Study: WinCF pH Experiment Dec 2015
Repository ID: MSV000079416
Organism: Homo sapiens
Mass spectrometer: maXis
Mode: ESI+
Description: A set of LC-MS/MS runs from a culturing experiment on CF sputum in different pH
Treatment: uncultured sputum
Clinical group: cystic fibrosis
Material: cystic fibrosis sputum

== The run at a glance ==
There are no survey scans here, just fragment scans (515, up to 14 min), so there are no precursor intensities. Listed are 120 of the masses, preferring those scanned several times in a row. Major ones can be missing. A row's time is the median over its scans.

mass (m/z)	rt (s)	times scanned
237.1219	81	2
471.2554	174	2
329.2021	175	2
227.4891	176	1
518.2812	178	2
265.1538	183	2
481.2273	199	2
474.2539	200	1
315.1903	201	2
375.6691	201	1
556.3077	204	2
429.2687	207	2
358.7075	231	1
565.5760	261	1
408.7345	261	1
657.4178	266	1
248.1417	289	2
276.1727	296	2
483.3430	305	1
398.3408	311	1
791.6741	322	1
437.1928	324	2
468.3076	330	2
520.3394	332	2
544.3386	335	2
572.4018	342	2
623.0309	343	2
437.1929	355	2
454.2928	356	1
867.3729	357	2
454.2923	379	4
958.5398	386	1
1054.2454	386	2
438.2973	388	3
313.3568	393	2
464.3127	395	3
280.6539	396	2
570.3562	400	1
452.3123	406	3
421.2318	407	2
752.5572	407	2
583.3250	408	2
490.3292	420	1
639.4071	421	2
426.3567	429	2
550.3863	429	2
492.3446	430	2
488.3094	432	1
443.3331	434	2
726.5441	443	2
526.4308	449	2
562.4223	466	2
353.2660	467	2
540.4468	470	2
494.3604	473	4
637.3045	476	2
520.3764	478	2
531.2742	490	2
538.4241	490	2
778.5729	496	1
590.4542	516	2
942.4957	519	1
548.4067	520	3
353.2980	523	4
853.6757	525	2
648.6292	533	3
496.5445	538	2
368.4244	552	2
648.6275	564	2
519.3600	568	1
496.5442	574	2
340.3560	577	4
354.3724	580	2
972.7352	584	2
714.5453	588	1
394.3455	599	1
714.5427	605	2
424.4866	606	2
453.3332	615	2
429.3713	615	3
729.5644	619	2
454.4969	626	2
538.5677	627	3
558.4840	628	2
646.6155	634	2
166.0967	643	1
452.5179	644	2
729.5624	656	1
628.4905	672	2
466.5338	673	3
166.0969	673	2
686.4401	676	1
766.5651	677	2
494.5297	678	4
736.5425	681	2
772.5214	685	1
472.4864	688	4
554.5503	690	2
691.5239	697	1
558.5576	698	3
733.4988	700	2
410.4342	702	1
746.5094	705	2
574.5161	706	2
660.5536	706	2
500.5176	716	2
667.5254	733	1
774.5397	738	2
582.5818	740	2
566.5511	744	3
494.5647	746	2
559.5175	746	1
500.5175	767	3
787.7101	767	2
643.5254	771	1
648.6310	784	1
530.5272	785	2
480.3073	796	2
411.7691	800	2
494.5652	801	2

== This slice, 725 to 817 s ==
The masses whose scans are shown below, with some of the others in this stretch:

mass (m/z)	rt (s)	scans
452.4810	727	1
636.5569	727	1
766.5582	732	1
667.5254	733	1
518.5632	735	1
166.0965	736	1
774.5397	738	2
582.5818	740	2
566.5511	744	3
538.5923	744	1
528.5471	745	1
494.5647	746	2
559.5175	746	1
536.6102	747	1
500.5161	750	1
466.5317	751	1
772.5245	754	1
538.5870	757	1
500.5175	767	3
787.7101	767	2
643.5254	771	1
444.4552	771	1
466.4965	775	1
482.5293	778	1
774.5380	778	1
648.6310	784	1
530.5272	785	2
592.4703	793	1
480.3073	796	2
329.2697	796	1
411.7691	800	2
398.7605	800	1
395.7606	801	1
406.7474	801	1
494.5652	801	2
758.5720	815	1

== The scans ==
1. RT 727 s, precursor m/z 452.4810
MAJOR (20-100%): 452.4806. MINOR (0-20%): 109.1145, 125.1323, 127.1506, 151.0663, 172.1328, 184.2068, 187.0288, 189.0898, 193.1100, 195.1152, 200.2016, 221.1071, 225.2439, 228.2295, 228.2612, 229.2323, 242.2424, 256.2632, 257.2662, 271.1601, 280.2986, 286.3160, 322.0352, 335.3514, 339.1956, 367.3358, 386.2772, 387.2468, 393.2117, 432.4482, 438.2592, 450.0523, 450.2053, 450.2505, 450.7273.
Best ion formula, uncertain: C30H62NO+.

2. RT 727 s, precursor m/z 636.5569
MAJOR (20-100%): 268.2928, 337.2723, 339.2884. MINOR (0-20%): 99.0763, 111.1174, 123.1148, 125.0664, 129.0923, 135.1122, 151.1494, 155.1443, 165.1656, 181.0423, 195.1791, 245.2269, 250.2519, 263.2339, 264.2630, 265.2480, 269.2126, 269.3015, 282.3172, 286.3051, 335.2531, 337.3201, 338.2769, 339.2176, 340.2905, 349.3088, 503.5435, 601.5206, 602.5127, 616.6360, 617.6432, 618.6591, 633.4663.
Best ion formula, uncertain: C39H74NO5+.
Annotated peaks: 111.1174 C8H15+; 245.2269 C18H29+; 250.2519 C17H32N+; 269.2126 C19H27N+•; 337.2723 C21H37O3+; 339.2884 C21H39O3+; 349.3088 C23H41O2+; 601.5206 C39H69O4+ (H2O + NH3 lost); 602.5127 C38H68NO4+

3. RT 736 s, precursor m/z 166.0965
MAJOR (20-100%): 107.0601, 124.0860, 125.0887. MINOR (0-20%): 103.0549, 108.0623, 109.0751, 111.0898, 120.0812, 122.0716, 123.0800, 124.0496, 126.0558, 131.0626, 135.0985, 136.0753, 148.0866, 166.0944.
Likely formula C8H11N3O ([M+H]+, ion C8H12N3O+). Estimated probability 0.92.
Chance of each structure for C8H11N3O [M+H]+: N-(4,6-dimethylpyrimidin-2-yl)acetamide, CC(=O)Nc1nc(C)cc(C)n1 0.18; something else 0.82
Annotated peaks: 107.0601 C6H7N2+ (C2H5NO lost); 109.0751 C6H9N2+ (C2H3NO lost); 122.0716 C6H8N3+ (C2H4O lost); 124.0496 C5H6N3O+ (C3H6 lost); 124.0860 C6H10N3+ (C2H2O lost); 148.0866 C8H10N3+ (H2O lost)

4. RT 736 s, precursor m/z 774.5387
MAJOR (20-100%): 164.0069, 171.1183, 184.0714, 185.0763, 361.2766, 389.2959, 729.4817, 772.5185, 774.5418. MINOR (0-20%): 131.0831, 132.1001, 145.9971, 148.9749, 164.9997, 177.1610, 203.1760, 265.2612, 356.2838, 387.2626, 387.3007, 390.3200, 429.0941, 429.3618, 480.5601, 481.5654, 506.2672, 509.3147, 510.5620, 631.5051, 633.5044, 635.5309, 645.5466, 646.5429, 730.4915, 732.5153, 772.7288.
Best ion formula, uncertain: C45H77NO7P+.

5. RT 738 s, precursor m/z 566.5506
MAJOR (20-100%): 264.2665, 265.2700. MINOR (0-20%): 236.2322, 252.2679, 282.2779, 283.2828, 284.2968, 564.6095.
Level 3: Cer 18:1;O2/18:0 | C36H71NO3 | [M+H]+.
Annotated peaks: 252.2679 C17H34N+; 264.2665 C18H34N+; 282.2779 C18H36NO+

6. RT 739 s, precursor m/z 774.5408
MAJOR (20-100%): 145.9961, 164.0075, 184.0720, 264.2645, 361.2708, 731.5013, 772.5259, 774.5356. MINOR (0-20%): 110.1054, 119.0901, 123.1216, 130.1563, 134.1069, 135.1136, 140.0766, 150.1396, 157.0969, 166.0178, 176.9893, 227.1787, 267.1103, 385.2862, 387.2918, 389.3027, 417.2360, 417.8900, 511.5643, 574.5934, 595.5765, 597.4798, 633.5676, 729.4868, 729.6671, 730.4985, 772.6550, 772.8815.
The ion is best explained as C45H77NO7P+.
Annotated peaks: 227.1787 C17H23+; 361.2708 C23H37O3+; 387.2918 C28H37N+•; 389.3027 C25H41O3+; 417.2360 C21H38O6P+; 595.5765 C42H75O+ (C3H2NO6P lost); 729.4868 C43H70O7P+ (C2H7N lost); 731.5013 C43H72O7P+ (C2H5N lost); 774.5356 C45H77NO7P+ (precursor)

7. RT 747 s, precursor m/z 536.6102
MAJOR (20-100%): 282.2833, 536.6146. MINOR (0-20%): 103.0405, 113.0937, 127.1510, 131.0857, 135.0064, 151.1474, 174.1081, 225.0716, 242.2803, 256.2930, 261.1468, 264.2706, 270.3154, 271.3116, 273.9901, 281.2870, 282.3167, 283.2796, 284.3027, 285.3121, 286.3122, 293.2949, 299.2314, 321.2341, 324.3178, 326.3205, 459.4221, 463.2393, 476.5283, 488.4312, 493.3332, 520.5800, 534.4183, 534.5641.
Best ion formula, uncertain: C37H78N+. Much of the strong signal is not assigned to this ion.

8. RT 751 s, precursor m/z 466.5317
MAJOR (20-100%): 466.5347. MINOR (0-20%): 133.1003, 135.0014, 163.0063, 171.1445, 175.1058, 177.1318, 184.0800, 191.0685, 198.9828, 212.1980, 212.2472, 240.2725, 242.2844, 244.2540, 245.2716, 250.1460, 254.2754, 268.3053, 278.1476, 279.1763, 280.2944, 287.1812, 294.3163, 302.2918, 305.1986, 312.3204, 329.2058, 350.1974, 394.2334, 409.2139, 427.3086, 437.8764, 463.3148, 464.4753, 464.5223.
Best ion formula, uncertain: C32H68N+. A better scan would help confirm this.

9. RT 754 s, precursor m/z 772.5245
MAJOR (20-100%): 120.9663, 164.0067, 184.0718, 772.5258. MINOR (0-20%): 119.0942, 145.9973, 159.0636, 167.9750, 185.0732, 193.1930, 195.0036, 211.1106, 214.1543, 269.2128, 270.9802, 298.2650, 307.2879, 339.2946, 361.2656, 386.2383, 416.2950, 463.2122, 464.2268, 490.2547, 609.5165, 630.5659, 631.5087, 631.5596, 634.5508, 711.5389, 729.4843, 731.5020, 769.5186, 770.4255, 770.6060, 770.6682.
Best ion formula, uncertain: C45H75NO7P+. Estimated probability 0.58.
Annotated peaks: 159.0636 C7H11O4+; 193.1930 C14H25+; 195.0036 C5H8O6P+; 211.1106 C15H15O+; 416.2950 C29H38NO+; 463.2122 C24H34NO6P+•; 631.5087 C43H67O3+ (C2H8NO4P lost); 729.4843 C43H70O7P+ (C2H5N lost); 731.5020 C43H72O7P+ (C2H3N lost); 772.5258 C45H75NO7P+ (precursor)

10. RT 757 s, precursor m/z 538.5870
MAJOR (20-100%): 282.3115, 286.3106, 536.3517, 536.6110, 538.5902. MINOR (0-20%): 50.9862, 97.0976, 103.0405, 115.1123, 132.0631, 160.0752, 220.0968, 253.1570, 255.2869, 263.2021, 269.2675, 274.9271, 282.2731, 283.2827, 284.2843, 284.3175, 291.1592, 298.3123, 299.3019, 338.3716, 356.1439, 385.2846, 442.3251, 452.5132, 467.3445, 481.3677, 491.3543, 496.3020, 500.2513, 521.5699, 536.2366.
Best ion formula, uncertain: C36H76NO+. A better scan would help confirm this. Much of the strong signal is not assigned to this ion.

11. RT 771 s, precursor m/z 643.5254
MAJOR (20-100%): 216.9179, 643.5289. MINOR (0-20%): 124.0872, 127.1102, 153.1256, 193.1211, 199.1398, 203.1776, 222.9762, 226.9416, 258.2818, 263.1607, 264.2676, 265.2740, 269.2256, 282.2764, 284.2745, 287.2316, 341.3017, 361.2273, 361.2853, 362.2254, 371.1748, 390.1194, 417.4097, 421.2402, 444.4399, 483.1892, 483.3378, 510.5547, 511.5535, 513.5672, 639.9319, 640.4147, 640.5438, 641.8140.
Best ion formula, uncertain: C41H71O5+. A better scan would help confirm this. Much of the strong signal is not assigned to this ion.

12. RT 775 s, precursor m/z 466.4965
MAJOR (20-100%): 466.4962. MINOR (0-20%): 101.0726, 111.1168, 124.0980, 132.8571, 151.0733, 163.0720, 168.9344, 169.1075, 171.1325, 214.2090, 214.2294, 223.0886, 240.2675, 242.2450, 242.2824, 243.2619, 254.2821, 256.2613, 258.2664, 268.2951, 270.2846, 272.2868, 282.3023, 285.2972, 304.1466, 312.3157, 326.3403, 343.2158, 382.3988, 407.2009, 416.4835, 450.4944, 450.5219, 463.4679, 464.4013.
Best ion formula, uncertain: C31H64NO+.

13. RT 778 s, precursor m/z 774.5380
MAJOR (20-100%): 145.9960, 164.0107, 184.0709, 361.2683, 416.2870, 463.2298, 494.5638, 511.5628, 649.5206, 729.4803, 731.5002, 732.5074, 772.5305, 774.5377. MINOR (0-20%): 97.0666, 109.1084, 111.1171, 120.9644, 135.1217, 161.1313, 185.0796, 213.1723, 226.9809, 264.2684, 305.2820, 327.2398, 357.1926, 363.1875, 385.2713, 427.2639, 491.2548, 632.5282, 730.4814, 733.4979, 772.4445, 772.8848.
Precursor ion composition C45H77NO7P+; no structure assigned.
Annotated peaks: 111.1171 C8H15+; 161.1313 C12H17+; 164.0107 C4H7NO4P+; 185.0796 C9H13O4+; 264.2684 C18H34N+; 305.2820 C21H37O+; 357.1926 C21H27NO4+•; 491.2548 C27H40O6P+; 649.5206 C43H69O4+ (C2H8NO3P lost); 729.4803 C43H70O7P+ (C2H7N lost); 730.4814 C42H69NO7P+ (C3H8 lost); 731.5002 C43H72O7P+ (C2H5N lost); 732.5074 C43H73O7P+•; 733.4979 C42H72NO7P+•; 774.5377 C45H77NO7P+ (precursor)

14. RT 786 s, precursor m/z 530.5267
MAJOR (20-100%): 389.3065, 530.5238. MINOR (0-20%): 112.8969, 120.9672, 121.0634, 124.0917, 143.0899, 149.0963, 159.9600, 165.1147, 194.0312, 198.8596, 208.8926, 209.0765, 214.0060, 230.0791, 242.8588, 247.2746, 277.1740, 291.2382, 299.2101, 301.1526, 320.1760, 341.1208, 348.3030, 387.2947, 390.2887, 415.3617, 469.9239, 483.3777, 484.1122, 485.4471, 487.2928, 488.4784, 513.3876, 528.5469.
Best ion formula, uncertain: C36H68NO+. A better scan would help confirm this. Much of the strong signal is not assigned to this ion.

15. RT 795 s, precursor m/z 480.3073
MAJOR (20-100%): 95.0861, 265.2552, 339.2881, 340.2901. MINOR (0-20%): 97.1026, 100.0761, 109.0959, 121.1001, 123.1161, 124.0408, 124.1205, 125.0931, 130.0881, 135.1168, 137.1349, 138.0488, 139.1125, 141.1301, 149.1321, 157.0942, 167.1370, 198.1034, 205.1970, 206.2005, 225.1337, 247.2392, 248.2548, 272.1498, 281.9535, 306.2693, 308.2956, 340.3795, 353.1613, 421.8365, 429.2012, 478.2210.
Fragments are those of a lysophosphatidylethanolamine. Mass fits LPE 18:1, C23H46NO7P, as [M+H]+.
Annotated peaks: 95.0861 C7H11+; 100.0761 C5H10NO+; 121.1001 C9H13+; 123.1161 C9H15+; 135.1168 C10H15+; 149.1321 C11H17+; 308.2956 C20H38NO+ (C3H9O6P lost); 339.2881 C21H39O3+ (C2H8NO4P lost)

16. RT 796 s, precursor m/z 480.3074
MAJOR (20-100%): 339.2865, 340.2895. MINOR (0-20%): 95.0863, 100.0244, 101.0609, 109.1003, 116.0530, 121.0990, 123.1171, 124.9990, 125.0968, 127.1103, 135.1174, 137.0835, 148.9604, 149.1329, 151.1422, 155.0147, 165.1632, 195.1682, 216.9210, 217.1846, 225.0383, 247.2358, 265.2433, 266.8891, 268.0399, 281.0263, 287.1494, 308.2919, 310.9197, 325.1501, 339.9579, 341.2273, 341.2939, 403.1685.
Level 3: LPE 18:1 | C23H46NO7P | [M+H]+.
Annotated peaks: 95.0863 C7H11+; 109.1003 C8H13+; 123.1171 C9H15+; 127.1103 C8H15O+; 135.1174 C10H15+; 149.1329 C11H17+; 165.1632 C12H21+; 308.2919 C20H38NO+ (C3H9O6P lost); 339.2865 C21H39O3+ (C2H8NO4P lost)

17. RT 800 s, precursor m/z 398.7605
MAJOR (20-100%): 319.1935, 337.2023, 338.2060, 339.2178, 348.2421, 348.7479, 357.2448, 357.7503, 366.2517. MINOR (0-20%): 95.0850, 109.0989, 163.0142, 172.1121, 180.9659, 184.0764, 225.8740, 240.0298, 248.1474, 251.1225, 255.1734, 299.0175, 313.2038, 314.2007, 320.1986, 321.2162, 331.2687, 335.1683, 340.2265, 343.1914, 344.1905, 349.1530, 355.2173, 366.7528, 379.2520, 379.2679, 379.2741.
Fragments with one fitting formula: 172.1121 C12H14N+, 95.0850 C7H11+. No confident formula. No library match.

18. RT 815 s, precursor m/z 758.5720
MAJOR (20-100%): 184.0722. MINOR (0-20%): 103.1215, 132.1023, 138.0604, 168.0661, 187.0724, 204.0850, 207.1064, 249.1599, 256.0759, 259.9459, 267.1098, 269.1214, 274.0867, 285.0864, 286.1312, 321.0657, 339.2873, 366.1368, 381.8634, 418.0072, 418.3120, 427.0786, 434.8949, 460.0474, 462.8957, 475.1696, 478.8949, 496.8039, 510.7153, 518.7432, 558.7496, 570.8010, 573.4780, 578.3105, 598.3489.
Fragments with one fitting formula: 132.1023 C6H14NO2+, 103.1215 C5H15N2+. No confident formula. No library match.

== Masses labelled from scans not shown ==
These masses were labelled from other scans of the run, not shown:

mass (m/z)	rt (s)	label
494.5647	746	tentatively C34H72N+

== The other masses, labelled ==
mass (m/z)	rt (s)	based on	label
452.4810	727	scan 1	tentatively C30H62NO+
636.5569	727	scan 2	tentatively C39H74NO5+
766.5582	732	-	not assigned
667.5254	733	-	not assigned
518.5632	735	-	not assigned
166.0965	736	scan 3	probably C8H11N3O [M+H]+
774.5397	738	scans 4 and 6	tentatively C45H77NO7P+
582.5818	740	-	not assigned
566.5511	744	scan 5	Cer 18:1;O2/18:0, C36H71NO3 [M+H]+
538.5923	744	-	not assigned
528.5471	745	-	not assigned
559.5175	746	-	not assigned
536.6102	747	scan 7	tentatively C37H78N+ (the spectrum may be mixed)
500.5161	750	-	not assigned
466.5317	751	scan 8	tentatively C32H68N+
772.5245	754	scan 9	tentatively C45H75NO7P+
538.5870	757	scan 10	tentatively C36H76NO+ (the spectrum may be mixed)
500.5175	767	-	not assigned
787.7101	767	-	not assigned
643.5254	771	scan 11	tentatively C41H71O5+ (the spectrum may be mixed)
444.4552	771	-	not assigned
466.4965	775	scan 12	tentatively C31H64NO+
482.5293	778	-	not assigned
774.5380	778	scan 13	C45H77NO7P+
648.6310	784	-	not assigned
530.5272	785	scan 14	tentatively C36H68NO+ (the spectrum may be mixed)
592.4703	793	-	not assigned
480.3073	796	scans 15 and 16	LPE 18:1, C23H46NO7P [M+H]+
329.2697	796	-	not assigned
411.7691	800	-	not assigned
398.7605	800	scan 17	not assigned
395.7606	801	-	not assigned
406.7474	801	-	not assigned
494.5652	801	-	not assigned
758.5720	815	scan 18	not assigned